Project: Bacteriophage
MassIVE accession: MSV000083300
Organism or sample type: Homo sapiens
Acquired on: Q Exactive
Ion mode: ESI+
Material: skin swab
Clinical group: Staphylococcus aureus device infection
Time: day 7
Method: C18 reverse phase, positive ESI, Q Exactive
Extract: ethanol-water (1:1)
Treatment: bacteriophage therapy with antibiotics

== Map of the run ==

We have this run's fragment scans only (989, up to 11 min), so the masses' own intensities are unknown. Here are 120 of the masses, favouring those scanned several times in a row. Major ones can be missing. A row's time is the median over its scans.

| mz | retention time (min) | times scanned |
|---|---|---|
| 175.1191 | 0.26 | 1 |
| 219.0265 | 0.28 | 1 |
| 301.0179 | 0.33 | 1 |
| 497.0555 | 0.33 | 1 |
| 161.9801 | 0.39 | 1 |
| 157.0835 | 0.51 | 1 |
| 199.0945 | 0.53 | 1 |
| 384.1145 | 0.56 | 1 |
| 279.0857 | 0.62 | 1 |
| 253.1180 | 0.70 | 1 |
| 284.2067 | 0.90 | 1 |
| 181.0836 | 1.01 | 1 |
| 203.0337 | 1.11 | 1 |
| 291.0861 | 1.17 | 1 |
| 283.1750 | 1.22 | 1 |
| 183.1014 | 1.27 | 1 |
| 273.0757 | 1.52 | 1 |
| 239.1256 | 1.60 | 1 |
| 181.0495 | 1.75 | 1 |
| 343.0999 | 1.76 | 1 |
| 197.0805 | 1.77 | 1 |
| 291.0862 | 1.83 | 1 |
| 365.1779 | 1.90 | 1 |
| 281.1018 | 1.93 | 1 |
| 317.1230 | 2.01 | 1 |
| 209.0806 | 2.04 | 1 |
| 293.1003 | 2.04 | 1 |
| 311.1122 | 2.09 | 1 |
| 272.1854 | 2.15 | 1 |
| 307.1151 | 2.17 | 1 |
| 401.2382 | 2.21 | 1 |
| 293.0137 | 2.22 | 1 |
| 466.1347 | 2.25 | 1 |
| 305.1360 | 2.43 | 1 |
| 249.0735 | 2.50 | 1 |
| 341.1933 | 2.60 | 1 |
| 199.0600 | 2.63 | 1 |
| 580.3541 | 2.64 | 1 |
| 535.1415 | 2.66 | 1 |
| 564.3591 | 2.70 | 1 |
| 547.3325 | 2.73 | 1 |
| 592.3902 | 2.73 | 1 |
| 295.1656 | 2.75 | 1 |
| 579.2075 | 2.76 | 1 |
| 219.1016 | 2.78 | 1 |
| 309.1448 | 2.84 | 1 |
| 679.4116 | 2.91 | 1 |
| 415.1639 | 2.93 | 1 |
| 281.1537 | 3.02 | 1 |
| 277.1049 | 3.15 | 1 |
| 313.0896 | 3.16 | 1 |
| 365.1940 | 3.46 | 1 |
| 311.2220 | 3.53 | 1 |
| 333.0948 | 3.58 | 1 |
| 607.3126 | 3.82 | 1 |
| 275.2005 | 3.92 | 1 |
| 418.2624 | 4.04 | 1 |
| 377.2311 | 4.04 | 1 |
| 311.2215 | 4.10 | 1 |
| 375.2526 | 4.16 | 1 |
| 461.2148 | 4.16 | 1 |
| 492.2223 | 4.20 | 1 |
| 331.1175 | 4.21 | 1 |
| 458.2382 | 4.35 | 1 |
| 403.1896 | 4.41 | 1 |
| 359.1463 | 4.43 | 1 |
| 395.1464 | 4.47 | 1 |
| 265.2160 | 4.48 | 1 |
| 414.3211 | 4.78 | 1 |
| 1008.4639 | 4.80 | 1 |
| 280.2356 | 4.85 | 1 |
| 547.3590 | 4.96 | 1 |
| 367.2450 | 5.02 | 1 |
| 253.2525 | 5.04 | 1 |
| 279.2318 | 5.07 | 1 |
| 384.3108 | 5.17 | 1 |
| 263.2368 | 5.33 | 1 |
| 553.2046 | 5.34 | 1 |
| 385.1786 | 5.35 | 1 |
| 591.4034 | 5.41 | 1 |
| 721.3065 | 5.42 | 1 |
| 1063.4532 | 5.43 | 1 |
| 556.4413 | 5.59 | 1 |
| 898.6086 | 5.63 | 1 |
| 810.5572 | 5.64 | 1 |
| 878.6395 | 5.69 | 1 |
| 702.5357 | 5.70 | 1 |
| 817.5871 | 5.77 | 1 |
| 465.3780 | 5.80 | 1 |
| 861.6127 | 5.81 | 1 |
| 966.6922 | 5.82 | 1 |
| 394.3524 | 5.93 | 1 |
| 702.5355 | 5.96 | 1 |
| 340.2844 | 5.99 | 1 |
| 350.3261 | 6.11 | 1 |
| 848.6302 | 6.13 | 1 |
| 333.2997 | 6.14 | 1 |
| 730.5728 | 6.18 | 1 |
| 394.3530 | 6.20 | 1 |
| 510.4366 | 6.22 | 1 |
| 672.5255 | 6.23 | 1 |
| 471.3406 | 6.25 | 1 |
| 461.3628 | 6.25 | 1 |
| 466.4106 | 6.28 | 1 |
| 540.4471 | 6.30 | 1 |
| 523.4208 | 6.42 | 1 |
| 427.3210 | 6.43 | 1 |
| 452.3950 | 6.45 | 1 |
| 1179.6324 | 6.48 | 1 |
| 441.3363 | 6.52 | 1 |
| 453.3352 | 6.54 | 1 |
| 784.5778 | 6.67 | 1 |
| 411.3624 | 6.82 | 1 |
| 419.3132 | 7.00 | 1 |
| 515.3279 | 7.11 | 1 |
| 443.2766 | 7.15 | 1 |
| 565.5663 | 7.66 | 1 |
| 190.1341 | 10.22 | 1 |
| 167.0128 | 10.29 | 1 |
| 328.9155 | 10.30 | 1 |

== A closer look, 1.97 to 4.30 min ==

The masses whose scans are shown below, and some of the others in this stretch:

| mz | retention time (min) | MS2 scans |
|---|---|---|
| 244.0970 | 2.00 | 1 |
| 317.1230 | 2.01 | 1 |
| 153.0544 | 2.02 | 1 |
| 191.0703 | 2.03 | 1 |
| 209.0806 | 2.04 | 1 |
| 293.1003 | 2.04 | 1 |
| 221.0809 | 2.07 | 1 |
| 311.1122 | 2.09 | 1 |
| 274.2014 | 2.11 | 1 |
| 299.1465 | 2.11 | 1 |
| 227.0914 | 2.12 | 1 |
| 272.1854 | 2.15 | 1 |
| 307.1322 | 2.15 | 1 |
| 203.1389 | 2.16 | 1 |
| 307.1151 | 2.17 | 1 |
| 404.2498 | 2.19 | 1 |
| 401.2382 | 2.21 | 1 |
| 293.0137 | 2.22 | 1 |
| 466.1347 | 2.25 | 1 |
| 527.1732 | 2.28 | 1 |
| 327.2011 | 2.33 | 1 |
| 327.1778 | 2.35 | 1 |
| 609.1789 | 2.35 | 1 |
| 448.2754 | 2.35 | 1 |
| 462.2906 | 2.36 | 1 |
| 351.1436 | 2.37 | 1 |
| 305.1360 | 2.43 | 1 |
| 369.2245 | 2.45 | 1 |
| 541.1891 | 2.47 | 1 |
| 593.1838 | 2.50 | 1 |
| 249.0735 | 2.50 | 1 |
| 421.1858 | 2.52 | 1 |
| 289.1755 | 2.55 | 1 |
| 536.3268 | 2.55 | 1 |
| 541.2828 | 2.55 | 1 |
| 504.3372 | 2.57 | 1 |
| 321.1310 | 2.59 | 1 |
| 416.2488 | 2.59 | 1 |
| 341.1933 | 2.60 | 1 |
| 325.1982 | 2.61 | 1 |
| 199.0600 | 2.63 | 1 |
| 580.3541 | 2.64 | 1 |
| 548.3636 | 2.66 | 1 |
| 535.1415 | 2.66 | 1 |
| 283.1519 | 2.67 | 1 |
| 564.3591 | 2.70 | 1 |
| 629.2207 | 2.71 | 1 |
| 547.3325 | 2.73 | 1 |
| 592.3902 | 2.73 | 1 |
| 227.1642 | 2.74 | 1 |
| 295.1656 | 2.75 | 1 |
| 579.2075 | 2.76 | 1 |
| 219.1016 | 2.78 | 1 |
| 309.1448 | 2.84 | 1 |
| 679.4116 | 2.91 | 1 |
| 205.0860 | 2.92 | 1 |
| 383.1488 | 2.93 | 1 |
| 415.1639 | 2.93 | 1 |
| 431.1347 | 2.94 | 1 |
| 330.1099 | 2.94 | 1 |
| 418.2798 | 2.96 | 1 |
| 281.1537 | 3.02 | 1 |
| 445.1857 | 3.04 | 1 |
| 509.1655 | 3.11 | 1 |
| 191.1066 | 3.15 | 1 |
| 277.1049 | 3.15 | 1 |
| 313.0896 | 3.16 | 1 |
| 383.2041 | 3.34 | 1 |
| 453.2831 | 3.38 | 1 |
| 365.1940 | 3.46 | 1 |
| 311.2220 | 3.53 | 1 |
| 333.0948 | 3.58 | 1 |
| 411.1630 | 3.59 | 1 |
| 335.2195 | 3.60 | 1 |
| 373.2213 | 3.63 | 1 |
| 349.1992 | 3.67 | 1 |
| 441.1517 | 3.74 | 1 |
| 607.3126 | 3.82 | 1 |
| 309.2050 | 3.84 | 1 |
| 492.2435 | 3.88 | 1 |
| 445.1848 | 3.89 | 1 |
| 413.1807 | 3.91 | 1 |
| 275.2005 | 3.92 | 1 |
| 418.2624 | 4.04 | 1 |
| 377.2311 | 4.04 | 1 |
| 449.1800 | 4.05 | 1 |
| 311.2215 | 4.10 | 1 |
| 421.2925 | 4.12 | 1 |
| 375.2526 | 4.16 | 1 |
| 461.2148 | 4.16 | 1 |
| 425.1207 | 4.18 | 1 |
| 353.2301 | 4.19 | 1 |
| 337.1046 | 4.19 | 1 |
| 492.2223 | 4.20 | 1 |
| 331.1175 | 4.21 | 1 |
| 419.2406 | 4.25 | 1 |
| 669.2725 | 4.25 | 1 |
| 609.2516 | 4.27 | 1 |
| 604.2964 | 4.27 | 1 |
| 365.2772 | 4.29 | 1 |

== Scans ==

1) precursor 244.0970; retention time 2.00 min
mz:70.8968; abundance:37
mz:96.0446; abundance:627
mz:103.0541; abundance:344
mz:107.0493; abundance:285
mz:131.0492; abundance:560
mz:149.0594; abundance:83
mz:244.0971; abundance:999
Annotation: The ion is C14H14NO3+.
Annotated peaks:
244.0971 precursor
149.0594 C9H9O2+ (C5H5NO lost)
131.0492 C9H7O+
107.0493 C7H7O+
103.0541 C8H7+
96.0446 C5H6NO+

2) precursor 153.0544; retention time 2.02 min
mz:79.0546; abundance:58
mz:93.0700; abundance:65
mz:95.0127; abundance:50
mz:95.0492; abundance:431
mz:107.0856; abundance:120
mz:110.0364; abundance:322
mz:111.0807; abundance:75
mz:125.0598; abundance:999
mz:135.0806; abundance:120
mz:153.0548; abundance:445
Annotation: The ion is C8H9O3+. Possibly formed in the source.
Annotated peaks:
153.0548 precursor
125.0598 C7H9O2+ (CO lost)
110.0364 C6H6O2+•
95.0492 C6H7O+ (C2H2O2 lost)
95.0127 C5H3O2+ (C3H6O lost)
79.0546 C6H7+ (C2H2O3 lost)

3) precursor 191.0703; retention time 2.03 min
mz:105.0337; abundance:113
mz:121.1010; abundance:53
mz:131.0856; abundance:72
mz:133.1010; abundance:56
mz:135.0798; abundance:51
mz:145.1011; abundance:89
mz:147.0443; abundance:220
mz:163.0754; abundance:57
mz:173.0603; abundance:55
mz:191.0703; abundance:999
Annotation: The ion is C11H11O3+.
Annotated peaks:
191.0703 precursor
173.0603 C11H9O2+ (H2O lost)
163.0754 C10H11O2+ (CO lost)
147.0443 C9H7O2+ (C2H4O lost)
135.0798 C9H11O+ (C2O2 lost)
105.0337 C7H5O+ (C4H6O2 lost)

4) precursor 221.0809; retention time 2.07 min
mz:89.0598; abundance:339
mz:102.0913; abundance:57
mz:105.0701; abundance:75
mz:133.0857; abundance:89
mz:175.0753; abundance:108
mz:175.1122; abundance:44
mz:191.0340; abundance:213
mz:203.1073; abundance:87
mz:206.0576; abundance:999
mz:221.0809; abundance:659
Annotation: The ion is C12H13O4+.
Annotated peaks:
221.0809 precursor
206.0576 C11H10O4+•
191.0340 C10H7O4+ (C2H6 lost)
175.0753 C11H11O2+ (CH2O2 lost)
105.0701 C8H9+
89.0598 C4H9O2+

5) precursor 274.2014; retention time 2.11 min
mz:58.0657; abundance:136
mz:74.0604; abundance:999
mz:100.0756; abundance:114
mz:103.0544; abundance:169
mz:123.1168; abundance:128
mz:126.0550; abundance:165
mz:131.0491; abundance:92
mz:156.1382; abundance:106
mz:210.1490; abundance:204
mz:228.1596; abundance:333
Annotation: The ion is best explained as C14H28NO4+.
Annotated peaks:
228.1596 C12H22NO3+ (C2H6O lost)
210.1490 C12H20NO2+
156.1382 C9H18NO+
131.0491 C9H7O+
126.0550 C6H8NO2+
123.1168 C9H15+
103.0544 C8H7+
100.0756 C5H10NO+
74.0604 C3H8NO+
58.0657 C3H8N+

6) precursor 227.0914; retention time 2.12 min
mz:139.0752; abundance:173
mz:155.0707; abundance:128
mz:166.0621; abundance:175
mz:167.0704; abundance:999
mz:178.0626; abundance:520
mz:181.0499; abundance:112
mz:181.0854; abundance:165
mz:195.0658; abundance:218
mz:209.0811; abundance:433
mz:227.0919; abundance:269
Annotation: Likely formula C11H14O5 ([M+H]+, ion C11H15O5+).
Annotated peaks:
227.0919 precursor
209.0811 C11H13O4+ (H2O lost)
195.0658 C10H11O4+ (CH4O lost)
181.0854 C10H13O3+ (CH2O2 lost)
181.0499 C9H9O4+ (C2H6O lost)
178.0626 C10H10O3+•
167.0704 C9H11O3+ (C2H4O2 lost)
166.0621 C9H10O3+•
155.0707 C8H11O3+ (C3H4O2 lost)
139.0752 C8H11O2+ (C3H4O3 lost)

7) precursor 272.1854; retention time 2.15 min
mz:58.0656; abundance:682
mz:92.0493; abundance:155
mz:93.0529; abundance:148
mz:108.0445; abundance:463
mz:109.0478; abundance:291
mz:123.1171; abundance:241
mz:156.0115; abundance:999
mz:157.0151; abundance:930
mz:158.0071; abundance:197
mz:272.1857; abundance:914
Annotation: The ion is C14H26NO4+. This scan alone may not settle the call.

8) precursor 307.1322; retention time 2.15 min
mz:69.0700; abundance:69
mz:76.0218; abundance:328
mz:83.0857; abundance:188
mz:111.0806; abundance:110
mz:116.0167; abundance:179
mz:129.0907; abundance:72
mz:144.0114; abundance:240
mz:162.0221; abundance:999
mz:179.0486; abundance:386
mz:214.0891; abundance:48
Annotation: Likely formula C12H22N2O5S ([M+H]+, ion C12H23N2O5S+). Likely class: Carboxylic acids and derivatives.
Annotated peaks:
214.0891 C10H16NO2S+ (C2H7NO3 lost)
179.0486 C5H11N2O3S+
162.0221 C5H8NO3S+
144.0114 C5H6NO2S+
129.0907 C7H13O2+
116.0167 C4H6NOS+
111.0806 C7H11O+
83.0857 C6H11+
76.0218 C2H6NS+
69.0700 C5H9+

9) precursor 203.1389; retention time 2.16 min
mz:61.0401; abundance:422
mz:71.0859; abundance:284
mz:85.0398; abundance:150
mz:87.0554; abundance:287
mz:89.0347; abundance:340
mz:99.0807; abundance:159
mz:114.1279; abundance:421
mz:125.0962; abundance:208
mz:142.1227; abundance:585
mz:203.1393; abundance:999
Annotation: The ion is C9H19N2O3+.
Annotated peaks:
203.1393 precursor
142.1227 C8H16NO+ (CH3NO2 lost)
125.0962 C8H13O+ (CH6N2O2 lost)
114.1279 C7H16N+ (C2H3NO3 lost)
99.0807 C6H11O+
89.0347 C2H5N2O2+
87.0554 C3H7N2O+
85.0398 C3H5N2O+
71.0859 C5H11+

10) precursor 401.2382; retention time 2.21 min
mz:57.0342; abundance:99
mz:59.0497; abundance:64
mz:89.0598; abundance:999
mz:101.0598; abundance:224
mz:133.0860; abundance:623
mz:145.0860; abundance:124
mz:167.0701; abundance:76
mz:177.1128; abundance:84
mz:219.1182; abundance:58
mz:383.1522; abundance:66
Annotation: Likely formula C17H36O10 ([M+H]+, ion C17H37O10+).
Annotated peaks:
177.1128 C8H17O4+
167.0701 C9H11O3+
145.0860 C7H13O3+
133.0860 C6H13O3+
101.0598 C5H9O2+
89.0598 C4H9O2+
59.0497 C3H7O+
57.0342 C3H5O+
Structure candidates for C17H36O10 [M+H]+, most likely first:
OCCOCCOCCOCCOCC(O)COCCOCCOCCO (in silico) 8%
OCCOCCOCCOCCOCC(CO)OCCOCCOCCO (in silico) 3%
none of these 89%

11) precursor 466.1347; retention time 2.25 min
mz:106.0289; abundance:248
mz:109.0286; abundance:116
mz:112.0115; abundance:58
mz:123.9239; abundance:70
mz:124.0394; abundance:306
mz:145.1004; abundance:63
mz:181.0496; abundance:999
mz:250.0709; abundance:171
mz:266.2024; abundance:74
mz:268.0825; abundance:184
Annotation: The ion is C21H24NO11+. Likely class: Tannins.
Annotated peaks:
268.0825 C12H14NO6+
250.0709 C12H12NO5+
181.0496 C9H9O4+
145.1004 C11H13+
124.0394 C6H6NO2+
109.0286 C6H5O2+
106.0289 C6H4NO+

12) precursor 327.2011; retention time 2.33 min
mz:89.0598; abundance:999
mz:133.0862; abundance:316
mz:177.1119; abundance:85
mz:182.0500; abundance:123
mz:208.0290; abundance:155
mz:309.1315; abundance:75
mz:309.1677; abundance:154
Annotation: C14H30O8, seen as [M+H]+; assigned to heptaethylene glycol, OCCOCCOCCOCCOCCOCCOCCO.
Annotated peaks:
177.1119 C8H17O4+ from *CCOCCOCCOCCO
133.0862 C6H13O3+ from *CCOCCOCCO
89.0598 C4H9O2+ from *CCOCCO
Structure candidates for C14H30O8 [M+H]+, most likely first:
heptaethylene glycol, OCCOCCOCCOCCOCCOCCOCCO 94%
none of these 6%

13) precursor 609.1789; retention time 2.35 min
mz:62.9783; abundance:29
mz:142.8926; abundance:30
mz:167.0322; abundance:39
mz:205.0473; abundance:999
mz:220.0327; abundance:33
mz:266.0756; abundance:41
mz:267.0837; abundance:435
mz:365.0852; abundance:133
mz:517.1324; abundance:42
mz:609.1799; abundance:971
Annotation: Likely formula C26H34O15 ([M+Na]+, ion C26H34NaO15+). Likely class: Tannins.
Annotated peaks:
609.1799 precursor
365.0852 C15H18NaO9+
267.0837 C11H16NaO6+
205.0473 C9H10NaO4+
Structure candidates for C26H34O15 [M+Na]+, most likely first:
COc1cc(C(=O)OCC2OC(OC(CO)C(O)c3cc(OC)c(O)c(OC)c3)C(O)C(O)C2O)cc(OC)c1O 22%
COc1cc(C(=O)OCC2OC(Oc3c(OC)cc(C(O)C(O)CO)cc3OC)C(O)C(O)C2O)cc(OC)c1O (in silico) 15%
none of these 63%

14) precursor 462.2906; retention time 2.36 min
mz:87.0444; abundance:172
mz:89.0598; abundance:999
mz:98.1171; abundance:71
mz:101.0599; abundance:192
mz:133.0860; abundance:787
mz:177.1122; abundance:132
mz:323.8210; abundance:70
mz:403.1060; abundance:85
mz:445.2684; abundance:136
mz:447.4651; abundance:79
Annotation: Likely formula C19H40O11 ([M+NH4]+, ion C19H44NO11+). Likely class: Glycerolipids.
Annotated peaks:
177.1122 C8H17O4+
133.0860 C6H13O3+
101.0599 C5H9O2+
89.0598 C4H9O2+
87.0444 C4H7O2+
Structure candidates for C19H40O11 [M+NH4]+, most likely first:
OCCOCCOCCOCCOCC(O)COCCOCCOCCOCCO (in silico) 6%
OCCOCCOCCOCCOCCOCC(O)COCCOCCOCCO (in silico) 5%
none of these 89%

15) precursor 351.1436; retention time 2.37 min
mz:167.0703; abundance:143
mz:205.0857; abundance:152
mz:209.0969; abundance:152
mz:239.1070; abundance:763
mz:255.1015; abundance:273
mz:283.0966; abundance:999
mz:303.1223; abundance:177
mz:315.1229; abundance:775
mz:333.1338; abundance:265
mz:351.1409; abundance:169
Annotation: Tentative composition C18H23O7+. Another ion of the same compound would help confirm this.
Annotated peaks:
351.1409 precursor
333.1338 C18H21O6+ (H2O lost)
315.1229 C18H19O5+ (2 H2O lost)
303.1223 C17H19O5+ (CH4O2 lost)
283.0966 C17H15O4+
255.1015 C16H15O3+
239.1070 C16H15O2+
209.0969 C15H13O+
205.0857 C12H13O3+
167.0703 C9H11O3+

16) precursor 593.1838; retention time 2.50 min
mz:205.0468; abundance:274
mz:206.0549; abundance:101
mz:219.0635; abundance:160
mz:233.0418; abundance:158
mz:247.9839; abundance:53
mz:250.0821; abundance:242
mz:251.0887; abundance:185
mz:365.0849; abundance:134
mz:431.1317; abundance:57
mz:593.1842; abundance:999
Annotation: Likely formula C26H34O14 ([M+Na]+, ion C26H34NaO14+).
Annotated peaks:
593.1842 precursor
431.1317 C20H24NaO9+
365.0849 C15H18NaO9+
251.0887 C11H16NaO5+
250.0821 C11H15NaO5+•
233.0418 C10H10NaO5+
219.0635 C10H12NaO4+
206.0549 C9H11NaO4+•
205.0468 C9H10NaO4+
Structure candidates for C26H34O14 [M+Na]+, most likely first:
COc1cc(C(=O)OCC2OC(Oc3c(OC)cc(CC(O)CO)cc3OC)C(O)C(O)C2O)cc(OC)c1O (in silico) 11%
none of these 89%

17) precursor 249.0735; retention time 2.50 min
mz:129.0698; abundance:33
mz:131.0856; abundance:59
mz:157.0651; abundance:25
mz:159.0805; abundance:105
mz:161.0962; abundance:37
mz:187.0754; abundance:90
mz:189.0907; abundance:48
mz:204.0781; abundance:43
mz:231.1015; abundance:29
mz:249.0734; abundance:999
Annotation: No formula scored well. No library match.

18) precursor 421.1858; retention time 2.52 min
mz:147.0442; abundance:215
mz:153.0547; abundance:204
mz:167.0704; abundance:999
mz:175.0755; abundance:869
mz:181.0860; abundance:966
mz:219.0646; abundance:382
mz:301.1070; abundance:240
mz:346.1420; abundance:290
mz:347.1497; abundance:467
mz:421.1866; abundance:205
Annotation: Likely formula C22H28O8 ([M+H]+, ion C22H29O8+).
Annotated peaks:
421.1866 precursor
347.1497 C19H23O6+ (C3H6O2 lost)
346.1420 C19H22O6+•
301.1070 C17H17O5+
219.0646 C12H11O4+
181.0860 C10H13O3+
175.0755 C11H11O2+
167.0704 C9H11O3+
153.0547 C8H9O3+
147.0442 C9H7O2+

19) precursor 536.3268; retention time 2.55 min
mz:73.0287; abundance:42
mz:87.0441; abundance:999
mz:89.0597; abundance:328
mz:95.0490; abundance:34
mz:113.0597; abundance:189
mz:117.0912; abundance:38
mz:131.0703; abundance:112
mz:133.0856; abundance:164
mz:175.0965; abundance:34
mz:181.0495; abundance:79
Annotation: Likely formula C22H46O13 ([M+NH4]+, ion C22H50NO13+). Likely class: Organooxygen compounds.
Annotated peaks:
181.0495 C9H9O4+
133.0856 C6H13O3+
131.0703 C6H11O3+
113.0597 C6H9O2+
89.0597 C4H9O2+
87.0441 C4H7O2+
73.0287 C3H5O2+

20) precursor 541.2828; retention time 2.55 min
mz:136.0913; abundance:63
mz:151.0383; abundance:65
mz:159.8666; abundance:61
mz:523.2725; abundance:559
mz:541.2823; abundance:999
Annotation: Comes out with scan 19, and together they fit one molecule, C22H46O13, as [M+NH4]+ there and [M+Na]+ here. The ion is then C22H46NaO13+.
Annotated peaks:
541.2823 precursor
523.2725 C22H44NaO12+ (H2O lost)
151.0383 C8H7O3+

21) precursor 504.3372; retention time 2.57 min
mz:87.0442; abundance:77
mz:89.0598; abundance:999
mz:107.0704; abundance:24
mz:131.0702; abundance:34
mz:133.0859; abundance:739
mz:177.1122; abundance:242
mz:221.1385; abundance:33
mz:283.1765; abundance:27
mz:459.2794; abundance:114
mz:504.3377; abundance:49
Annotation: Tentatively CCOCCOCCOCCOCCOCCOCCOCCOCCOCCOCCO (C22H46O11, [M+NH4]+).
Annotated peaks:
504.3377 precursor
459.2794 C20H43O11+ (C2H7N lost)
177.1122 C8H17O4+
133.0859 C6H13O3+
89.0598 C4H9O2+
87.0442 C4H7O2+
Structure candidates for C22H46O11 [M+NH4]+, most likely first:
CCOCCOCCOCCOCCOCCOCCOCCOCCOCCOCCO 64%
OCCOCCOCCOCCOCCCCOCCOCCOCCOCCOCCO 3%
none of these 33%

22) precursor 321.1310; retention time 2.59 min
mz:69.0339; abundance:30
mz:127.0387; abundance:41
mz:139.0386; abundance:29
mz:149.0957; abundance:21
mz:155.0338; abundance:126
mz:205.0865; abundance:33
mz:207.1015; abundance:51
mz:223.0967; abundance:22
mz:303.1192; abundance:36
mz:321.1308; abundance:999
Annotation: Tentative composition C15H22NaO6+.
Annotated peaks:
321.1308 precursor
223.0967 C12H15O4+ (C3H7NaO2 lost)
207.1015 C12H15O3+
205.0865 C12H13O3+
155.0338 C7H7O4+
149.0957 C10H13O+
139.0386 C7H7O3+
127.0387 C6H7O3+
69.0339 C4H5O+

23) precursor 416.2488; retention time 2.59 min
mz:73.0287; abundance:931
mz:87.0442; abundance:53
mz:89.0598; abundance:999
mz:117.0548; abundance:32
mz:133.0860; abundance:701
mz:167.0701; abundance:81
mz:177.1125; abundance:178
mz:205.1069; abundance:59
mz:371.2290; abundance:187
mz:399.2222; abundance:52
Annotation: Likely formula C17H34O10 ([M+NH4]+, ion C17H38NO10+). Likely class: Carboxylic acids and derivatives.
Annotated peaks:
399.2222 C17H35O10+ (NH3 lost)
371.2290 C16H35O9+ (CH3NO lost)
205.1069 C9H17O5+
177.1125 C8H17O4+
167.0701 C9H11O3+
133.0860 C6H13O3+
89.0598 C4H9O2+
87.0442 C4H7O2+
73.0287 C3H5O2+
Structure candidates for C17H34O10 [M+NH4]+, most likely first:
O=COCCOCCOCCOCCOCCOCCOCCOCCO (in silico) 21%
none of these 79%

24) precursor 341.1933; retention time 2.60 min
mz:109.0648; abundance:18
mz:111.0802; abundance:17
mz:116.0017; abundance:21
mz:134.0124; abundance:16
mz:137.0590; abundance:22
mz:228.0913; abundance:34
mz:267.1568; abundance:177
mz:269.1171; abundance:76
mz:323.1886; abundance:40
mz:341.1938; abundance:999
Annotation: Tentative composition C16H30NaO6+. This scan alone may not settle the call.
Annotated peaks:
341.1938 precursor
267.1568 C13H24NaO4+ (C3H6O2 lost)
137.0590 C8H9O2+
111.0802 C7H11O+
109.0648 C7H9O+

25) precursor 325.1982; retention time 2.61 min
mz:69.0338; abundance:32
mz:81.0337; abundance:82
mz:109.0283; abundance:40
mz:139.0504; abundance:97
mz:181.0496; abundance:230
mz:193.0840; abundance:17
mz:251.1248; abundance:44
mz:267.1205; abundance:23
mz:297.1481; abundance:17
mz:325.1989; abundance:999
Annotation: Tentative composition C16H30NaO5+. This scan alone may not settle the call.

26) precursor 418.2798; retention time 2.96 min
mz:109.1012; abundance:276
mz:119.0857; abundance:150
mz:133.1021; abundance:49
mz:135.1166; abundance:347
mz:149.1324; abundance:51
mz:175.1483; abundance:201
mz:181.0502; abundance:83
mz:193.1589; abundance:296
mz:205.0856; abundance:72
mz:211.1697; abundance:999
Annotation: Likely formula C21H36O7 ([M+NH4]+, ion C21H40NO7+).
Annotated peaks:
211.1697 C13H23O2+
205.0856 C12H13O3+
193.1589 C13H21O+
181.0502 C9H9O4+
175.1483 C13H19+
149.1324 C11H17+
135.1166 C10H15+
133.1021 C10H13+
119.0857 C9H11+
109.1012 C8H13+

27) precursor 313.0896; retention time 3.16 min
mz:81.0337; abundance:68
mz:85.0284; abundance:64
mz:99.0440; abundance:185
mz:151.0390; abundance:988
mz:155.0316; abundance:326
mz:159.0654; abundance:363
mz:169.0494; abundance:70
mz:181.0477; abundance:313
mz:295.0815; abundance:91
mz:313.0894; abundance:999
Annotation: Neutral losses: C5H8O4 to 181.0477. Tentative formulas, best first: C12H18NaO8+ 0.73. The first would be C12H18O8 as [M+Na]+. Under C12H18NaO8+: fragments: 181.0477 C7H10NaO4+, 169.0494 C8H9O4+, 159.0654 C7H11O4+, 155.0316 C5H8NaO4+, 151.0390 C8H7O3+, 99.0440 C5H7O2+, 85.0284 C4H5O2+, 81.0337 C5H5O+. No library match.

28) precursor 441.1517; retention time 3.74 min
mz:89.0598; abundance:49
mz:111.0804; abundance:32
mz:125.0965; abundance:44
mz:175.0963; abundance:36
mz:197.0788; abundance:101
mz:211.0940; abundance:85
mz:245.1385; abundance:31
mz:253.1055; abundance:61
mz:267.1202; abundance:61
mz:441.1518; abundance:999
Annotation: Likely formula C22H26O8 ([M+Na]+, ion C22H26NaO8+).
Annotated peaks:
441.1518 precursor
267.1202 C12H20NaO5+
253.1055 C11H18NaO5+
245.1385 C12H21O5+
211.0940 C9H16NaO4+
197.0788 C8H14NaO4+
175.0963 C8H15O4+
125.0965 C8H13O+
111.0804 C7H11O+
89.0598 C4H9O2+

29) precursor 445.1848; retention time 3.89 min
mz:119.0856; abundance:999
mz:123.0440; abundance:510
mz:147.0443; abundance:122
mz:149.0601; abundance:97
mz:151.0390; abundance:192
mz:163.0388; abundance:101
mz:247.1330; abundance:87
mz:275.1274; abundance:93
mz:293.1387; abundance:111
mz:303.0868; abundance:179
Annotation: Tentative formulas, best first: C24H29O8+ 0.57. Under C24H29O8+: peaks explained: 303.0868 C16H15O6+, 293.1387 C16H21O5+, 275.1274 C16H19O4+, 247.1330 C15H19O3+, 163.0388 C9H7O3+, 151.0390 C8H7O3+, 149.0601 C9H9O2+, 147.0443 C9H7O2+, 123.0440 C7H7O2+, 119.0856 C9H11+. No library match.

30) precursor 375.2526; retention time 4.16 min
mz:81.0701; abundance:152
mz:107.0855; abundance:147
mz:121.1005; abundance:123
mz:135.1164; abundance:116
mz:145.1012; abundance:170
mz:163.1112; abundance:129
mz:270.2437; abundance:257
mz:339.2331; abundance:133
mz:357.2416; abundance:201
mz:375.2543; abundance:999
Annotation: Likely formula C23H34O4 ([M+H]+, ion C23H35O4+).
Annotated peaks:
375.2543 precursor
357.2416 C23H33O3+ (H2O lost)
339.2331 C23H31O2+ (2 H2O lost)
163.1112 C11H15O+
145.1012 C11H13+
135.1164 C10H15+
121.1005 C9H13+
107.0855 C8H11+
81.0701 C6H9+

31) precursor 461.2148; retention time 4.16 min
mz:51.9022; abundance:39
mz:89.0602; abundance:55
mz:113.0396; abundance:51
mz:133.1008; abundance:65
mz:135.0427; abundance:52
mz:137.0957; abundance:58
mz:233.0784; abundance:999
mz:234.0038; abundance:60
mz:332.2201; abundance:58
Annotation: Fragments with one fitting formula: 133.1008 C10H13+, 89.0602 C4H9O2+. No formula scored well. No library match.

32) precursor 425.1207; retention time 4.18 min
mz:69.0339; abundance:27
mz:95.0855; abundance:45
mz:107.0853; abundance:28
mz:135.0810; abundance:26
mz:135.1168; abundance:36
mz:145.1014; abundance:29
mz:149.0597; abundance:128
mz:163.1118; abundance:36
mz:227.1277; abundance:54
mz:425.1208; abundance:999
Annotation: Tentative composition C21H22NaO8+. This scan alone may not settle the call.
Annotated peaks:
425.1208 precursor
163.1118 C11H15O+
149.0597 C9H9O2+
145.1014 C11H13+
135.1168 C10H15+
135.0810 C9H11O+
107.0853 C8H11+
95.0855 C7H11+
69.0339 C4H5O+

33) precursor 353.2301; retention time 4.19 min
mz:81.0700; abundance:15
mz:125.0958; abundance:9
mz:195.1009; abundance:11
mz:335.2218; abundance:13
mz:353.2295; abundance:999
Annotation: Tentative composition C18H34NaO5+. Likely class: Fatty Acyls. This scan alone may not settle the call.
Annotated peaks:
353.2295 precursor
125.0958 C8H13O+
81.0700 C6H9+

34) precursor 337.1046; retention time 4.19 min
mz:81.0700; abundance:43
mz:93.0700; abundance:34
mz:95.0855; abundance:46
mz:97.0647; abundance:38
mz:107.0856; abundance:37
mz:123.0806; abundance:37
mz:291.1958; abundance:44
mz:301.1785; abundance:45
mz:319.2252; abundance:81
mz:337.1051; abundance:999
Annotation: Tentative composition C18H18NaO5+.
Annotated peaks:
337.1051 precursor
123.0806 C8H11O+
107.0856 C8H11+
97.0647 C6H9O+
95.0855 C7H11+
93.0700 C7H9+
81.0700 C6H9+

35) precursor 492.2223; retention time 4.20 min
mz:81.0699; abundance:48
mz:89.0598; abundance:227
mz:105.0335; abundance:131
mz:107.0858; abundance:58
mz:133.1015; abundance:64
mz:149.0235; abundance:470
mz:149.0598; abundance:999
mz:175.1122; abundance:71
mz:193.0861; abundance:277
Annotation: Likely formula C25H30O9 ([M+NH4]+, ion C25H34NO9+).
Annotated peaks:
193.0861 C11H13O3+
175.1122 C12H15O+
149.0598 C9H9O2+
149.0235 C8H5O3+
133.1015 C10H13+
107.0858 C8H11+
105.0335 C7H5O+
89.0598 C4H9O2+
81.0699 C6H9+

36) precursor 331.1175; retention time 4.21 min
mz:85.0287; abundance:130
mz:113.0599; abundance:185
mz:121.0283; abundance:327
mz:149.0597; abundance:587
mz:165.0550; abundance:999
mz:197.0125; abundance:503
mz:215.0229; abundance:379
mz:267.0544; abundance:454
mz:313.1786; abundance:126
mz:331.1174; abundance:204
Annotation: Tentative composition C18H19O6+.
Annotated peaks:
331.1174 precursor
165.0550 C9H9O3+
149.0597 C9H9O2+
121.0283 C7H5O2+
113.0599 C6H9O2+
85.0287 C4H5O2+
Structure candidates for C18H18O6 [M+H]+, most likely first:
O=C(OCCOCCOC(=O)c1ccc(O)cc1)c1ccccc1 (in silico) 9%
O=C(OCCOCCOC(=O)c1ccccc1O)c1ccccc1 (in silico) 8%
none of these 83%

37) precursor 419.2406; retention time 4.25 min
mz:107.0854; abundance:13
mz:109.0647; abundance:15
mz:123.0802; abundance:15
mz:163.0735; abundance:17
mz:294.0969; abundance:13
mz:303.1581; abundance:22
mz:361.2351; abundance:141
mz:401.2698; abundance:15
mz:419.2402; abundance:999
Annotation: Tentative composition C22H36NaO6+.
Annotated peaks:
419.2402 precursor
361.2351 C20H34NaO4+ (C2H2O2 lost)
163.0735 C8H12NaO2+
123.0802 C8H11O+
109.0647 C7H9O+
107.0854 C8H11+

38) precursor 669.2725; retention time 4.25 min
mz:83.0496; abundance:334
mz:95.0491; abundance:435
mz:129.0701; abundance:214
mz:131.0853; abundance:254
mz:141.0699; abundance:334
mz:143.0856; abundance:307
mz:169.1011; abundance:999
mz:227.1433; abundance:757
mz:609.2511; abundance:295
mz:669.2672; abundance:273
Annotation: Likely formula C30H46O15 ([M+Na]+, ion C30H46NaO15+). Another ion of the same compound would help confirm this.
Annotated peaks:
669.2672 precursor
609.2511 C28H42NaO13+ (C2H4O2 lost)
227.1433 C16H19O+
169.1011 C13H13+
143.0856 C11H11+
141.0699 C11H9+
131.0853 C10H11+
129.0701 C10H9+
95.0491 C6H7O+
83.0496 C5H7O+

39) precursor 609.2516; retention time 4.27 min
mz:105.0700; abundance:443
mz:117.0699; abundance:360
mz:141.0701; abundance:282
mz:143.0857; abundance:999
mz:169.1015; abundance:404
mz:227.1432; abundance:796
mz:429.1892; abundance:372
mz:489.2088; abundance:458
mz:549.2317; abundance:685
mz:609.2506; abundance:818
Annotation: Likely formula C28H42O13 ([M+Na]+, ion C28H42NaO13+).
Annotated peaks:
609.2506 precursor
549.2317 C26H38NaO11+ (C2H4O2 lost)
489.2088 C24H34NaO9+
429.1892 C22H30NaO7+
227.1432 C16H19O+
169.1015 C13H13+
143.0857 C11H11+
141.0701 C11H9+
117.0699 C9H9+
105.0700 C8H9+

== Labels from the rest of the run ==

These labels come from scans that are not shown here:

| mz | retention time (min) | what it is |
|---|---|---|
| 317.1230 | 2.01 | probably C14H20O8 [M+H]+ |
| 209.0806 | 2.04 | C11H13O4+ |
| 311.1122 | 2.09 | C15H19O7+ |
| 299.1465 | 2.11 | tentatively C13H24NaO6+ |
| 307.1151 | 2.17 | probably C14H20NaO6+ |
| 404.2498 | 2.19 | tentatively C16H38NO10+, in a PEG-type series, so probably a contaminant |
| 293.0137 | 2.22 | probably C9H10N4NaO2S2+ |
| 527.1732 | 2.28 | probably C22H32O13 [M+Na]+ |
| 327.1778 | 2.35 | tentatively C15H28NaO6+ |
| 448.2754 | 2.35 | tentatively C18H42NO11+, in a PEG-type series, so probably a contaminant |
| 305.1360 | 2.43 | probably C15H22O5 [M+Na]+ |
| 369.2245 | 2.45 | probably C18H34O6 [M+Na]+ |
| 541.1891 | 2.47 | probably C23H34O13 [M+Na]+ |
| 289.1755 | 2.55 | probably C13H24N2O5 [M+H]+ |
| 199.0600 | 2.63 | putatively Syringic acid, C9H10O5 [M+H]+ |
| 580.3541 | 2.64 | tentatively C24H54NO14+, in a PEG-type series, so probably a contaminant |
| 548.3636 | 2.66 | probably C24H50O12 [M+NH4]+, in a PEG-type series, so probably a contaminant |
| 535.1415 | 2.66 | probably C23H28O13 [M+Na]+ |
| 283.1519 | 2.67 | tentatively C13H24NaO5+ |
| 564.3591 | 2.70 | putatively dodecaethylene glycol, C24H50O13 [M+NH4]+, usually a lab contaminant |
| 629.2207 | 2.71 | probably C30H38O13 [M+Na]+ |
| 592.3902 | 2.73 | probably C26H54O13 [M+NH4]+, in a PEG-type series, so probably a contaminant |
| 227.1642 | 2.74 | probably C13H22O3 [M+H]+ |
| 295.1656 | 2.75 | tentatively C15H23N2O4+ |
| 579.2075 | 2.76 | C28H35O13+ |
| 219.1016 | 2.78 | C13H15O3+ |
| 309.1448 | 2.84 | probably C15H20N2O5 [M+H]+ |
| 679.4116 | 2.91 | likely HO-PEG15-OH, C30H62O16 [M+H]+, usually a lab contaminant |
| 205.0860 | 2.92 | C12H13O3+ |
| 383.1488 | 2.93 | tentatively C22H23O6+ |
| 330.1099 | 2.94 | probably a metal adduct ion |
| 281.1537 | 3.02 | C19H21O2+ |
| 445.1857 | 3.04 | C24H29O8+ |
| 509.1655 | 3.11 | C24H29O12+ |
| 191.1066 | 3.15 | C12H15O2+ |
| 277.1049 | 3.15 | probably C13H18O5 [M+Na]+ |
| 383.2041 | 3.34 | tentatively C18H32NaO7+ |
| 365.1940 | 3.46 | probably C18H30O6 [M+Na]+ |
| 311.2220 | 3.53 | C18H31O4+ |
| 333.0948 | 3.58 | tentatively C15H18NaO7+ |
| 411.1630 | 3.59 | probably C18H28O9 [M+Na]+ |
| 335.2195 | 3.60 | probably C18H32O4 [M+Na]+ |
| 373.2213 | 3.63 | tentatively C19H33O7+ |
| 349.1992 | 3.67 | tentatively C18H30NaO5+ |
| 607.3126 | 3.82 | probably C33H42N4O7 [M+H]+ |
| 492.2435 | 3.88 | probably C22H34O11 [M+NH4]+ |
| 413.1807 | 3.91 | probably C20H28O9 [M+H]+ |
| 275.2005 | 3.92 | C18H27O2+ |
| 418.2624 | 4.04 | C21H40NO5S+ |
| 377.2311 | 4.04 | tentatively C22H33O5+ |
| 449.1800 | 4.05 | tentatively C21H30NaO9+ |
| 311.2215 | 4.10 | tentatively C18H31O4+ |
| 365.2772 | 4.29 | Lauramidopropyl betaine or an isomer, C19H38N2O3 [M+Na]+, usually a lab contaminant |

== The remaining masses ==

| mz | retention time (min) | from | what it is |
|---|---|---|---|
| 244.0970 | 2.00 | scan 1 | C14H14NO3+ |
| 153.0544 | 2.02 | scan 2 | C8H9O3+ |
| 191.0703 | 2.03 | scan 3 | C11H11O3+ |
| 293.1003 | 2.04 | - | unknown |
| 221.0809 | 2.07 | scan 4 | C12H13O4+ |
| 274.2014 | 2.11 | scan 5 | C14H28NO4+ |
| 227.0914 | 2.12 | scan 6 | probably C11H14O5 [M+H]+ |
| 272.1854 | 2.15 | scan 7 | probably C14H26NO4+ |
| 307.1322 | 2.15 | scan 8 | probably C12H22N2O5S [M+H]+ |
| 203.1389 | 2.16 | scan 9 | C9H19N2O3+ |
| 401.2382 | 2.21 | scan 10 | probably C17H36O10 [M+H]+ |
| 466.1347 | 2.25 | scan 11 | C21H24NO11+ |
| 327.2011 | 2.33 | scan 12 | heptaethylene glycol, C14H30O8 [M+H]+, usually a lab contaminant |
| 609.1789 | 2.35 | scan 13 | probably C26H34O15 [M+Na]+ |
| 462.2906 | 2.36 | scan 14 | probably C19H40O11 [M+NH4]+ |
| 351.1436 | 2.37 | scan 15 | tentatively C18H23O7+ |
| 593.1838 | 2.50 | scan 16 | probably C26H34O14 [M+Na]+ |
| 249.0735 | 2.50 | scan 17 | unknown |
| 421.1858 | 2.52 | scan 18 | probably C22H28O8 [M+H]+ |
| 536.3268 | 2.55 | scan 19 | probably C22H46O13 [M+NH4]+, in a PEG-type series, so probably a contaminant |
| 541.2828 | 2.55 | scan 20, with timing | probably [M+Na]+ of the molecule that gives 536.3268 (C22H46O13), in a PEG-type series, so probably a contaminant |
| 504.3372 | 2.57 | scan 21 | tentatively CCOCCOCCOCCOCCOCCOCCOCCOCCOCCOCCO, C22H46O11 [M+NH4]+, usually a lab contaminant |
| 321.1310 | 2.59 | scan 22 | tentatively C15H22NaO6+ |
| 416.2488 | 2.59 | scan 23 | probably C17H34O10 [M+NH4]+ |
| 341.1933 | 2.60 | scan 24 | tentatively C16H30NaO6+ |
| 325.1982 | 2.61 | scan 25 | tentatively C16H30NaO5+ |
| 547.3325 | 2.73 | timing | probably [M+H]+ of the molecule that gives 564.3591 (putatively dodecaethylene glycol), usually a lab contaminant |
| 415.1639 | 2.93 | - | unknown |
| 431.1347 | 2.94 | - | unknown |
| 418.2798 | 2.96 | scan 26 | probably C21H36O7 [M+NH4]+ |
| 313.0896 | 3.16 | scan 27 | unknown |
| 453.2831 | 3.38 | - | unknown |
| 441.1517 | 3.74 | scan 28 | probably C22H26O8 [M+Na]+ |
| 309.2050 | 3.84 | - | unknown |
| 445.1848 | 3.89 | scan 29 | unknown |
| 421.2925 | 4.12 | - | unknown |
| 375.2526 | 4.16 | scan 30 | probably C23H34O4 [M+H]+ |
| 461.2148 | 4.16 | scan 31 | unknown |
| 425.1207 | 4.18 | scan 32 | tentatively C21H22NaO8+ |
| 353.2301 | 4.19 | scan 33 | tentatively C18H34NaO5+ |
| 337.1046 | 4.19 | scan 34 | tentatively C18H18NaO5+ |
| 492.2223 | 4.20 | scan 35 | probably C25H30O9 [M+NH4]+ |
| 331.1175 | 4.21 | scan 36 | tentatively C18H19O6+ |
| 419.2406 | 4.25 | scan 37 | tentatively C22H36NaO6+ |
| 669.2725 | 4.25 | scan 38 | probably C30H46O15 [M+Na]+ |
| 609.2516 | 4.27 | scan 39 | probably C28H42O13 [M+Na]+ |
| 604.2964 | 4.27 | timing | probably [M+NH4]+ of the molecule that gives 609.2516 (C28H42O13) |

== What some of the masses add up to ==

- At 2.55 min, 2 masses probably come from one molecule, C22H46O13, in a PEG-type series, so probably a contaminant: 536.3268 [M+NH4]+ and 541.2828 [M+Na]+.
- At 2.70 min, 2 masses probably come from one molecule, putatively dodecaethylene glycol (C24H50O13), usually a lab contaminant: 564.3591 [M+NH4]+ and 547.3325 [M+H]+.
- At 4.27 min, 2 masses probably come from one molecule, C28H42O13: 609.2516 [M+Na]+ and 604.2964 [M+NH4]+.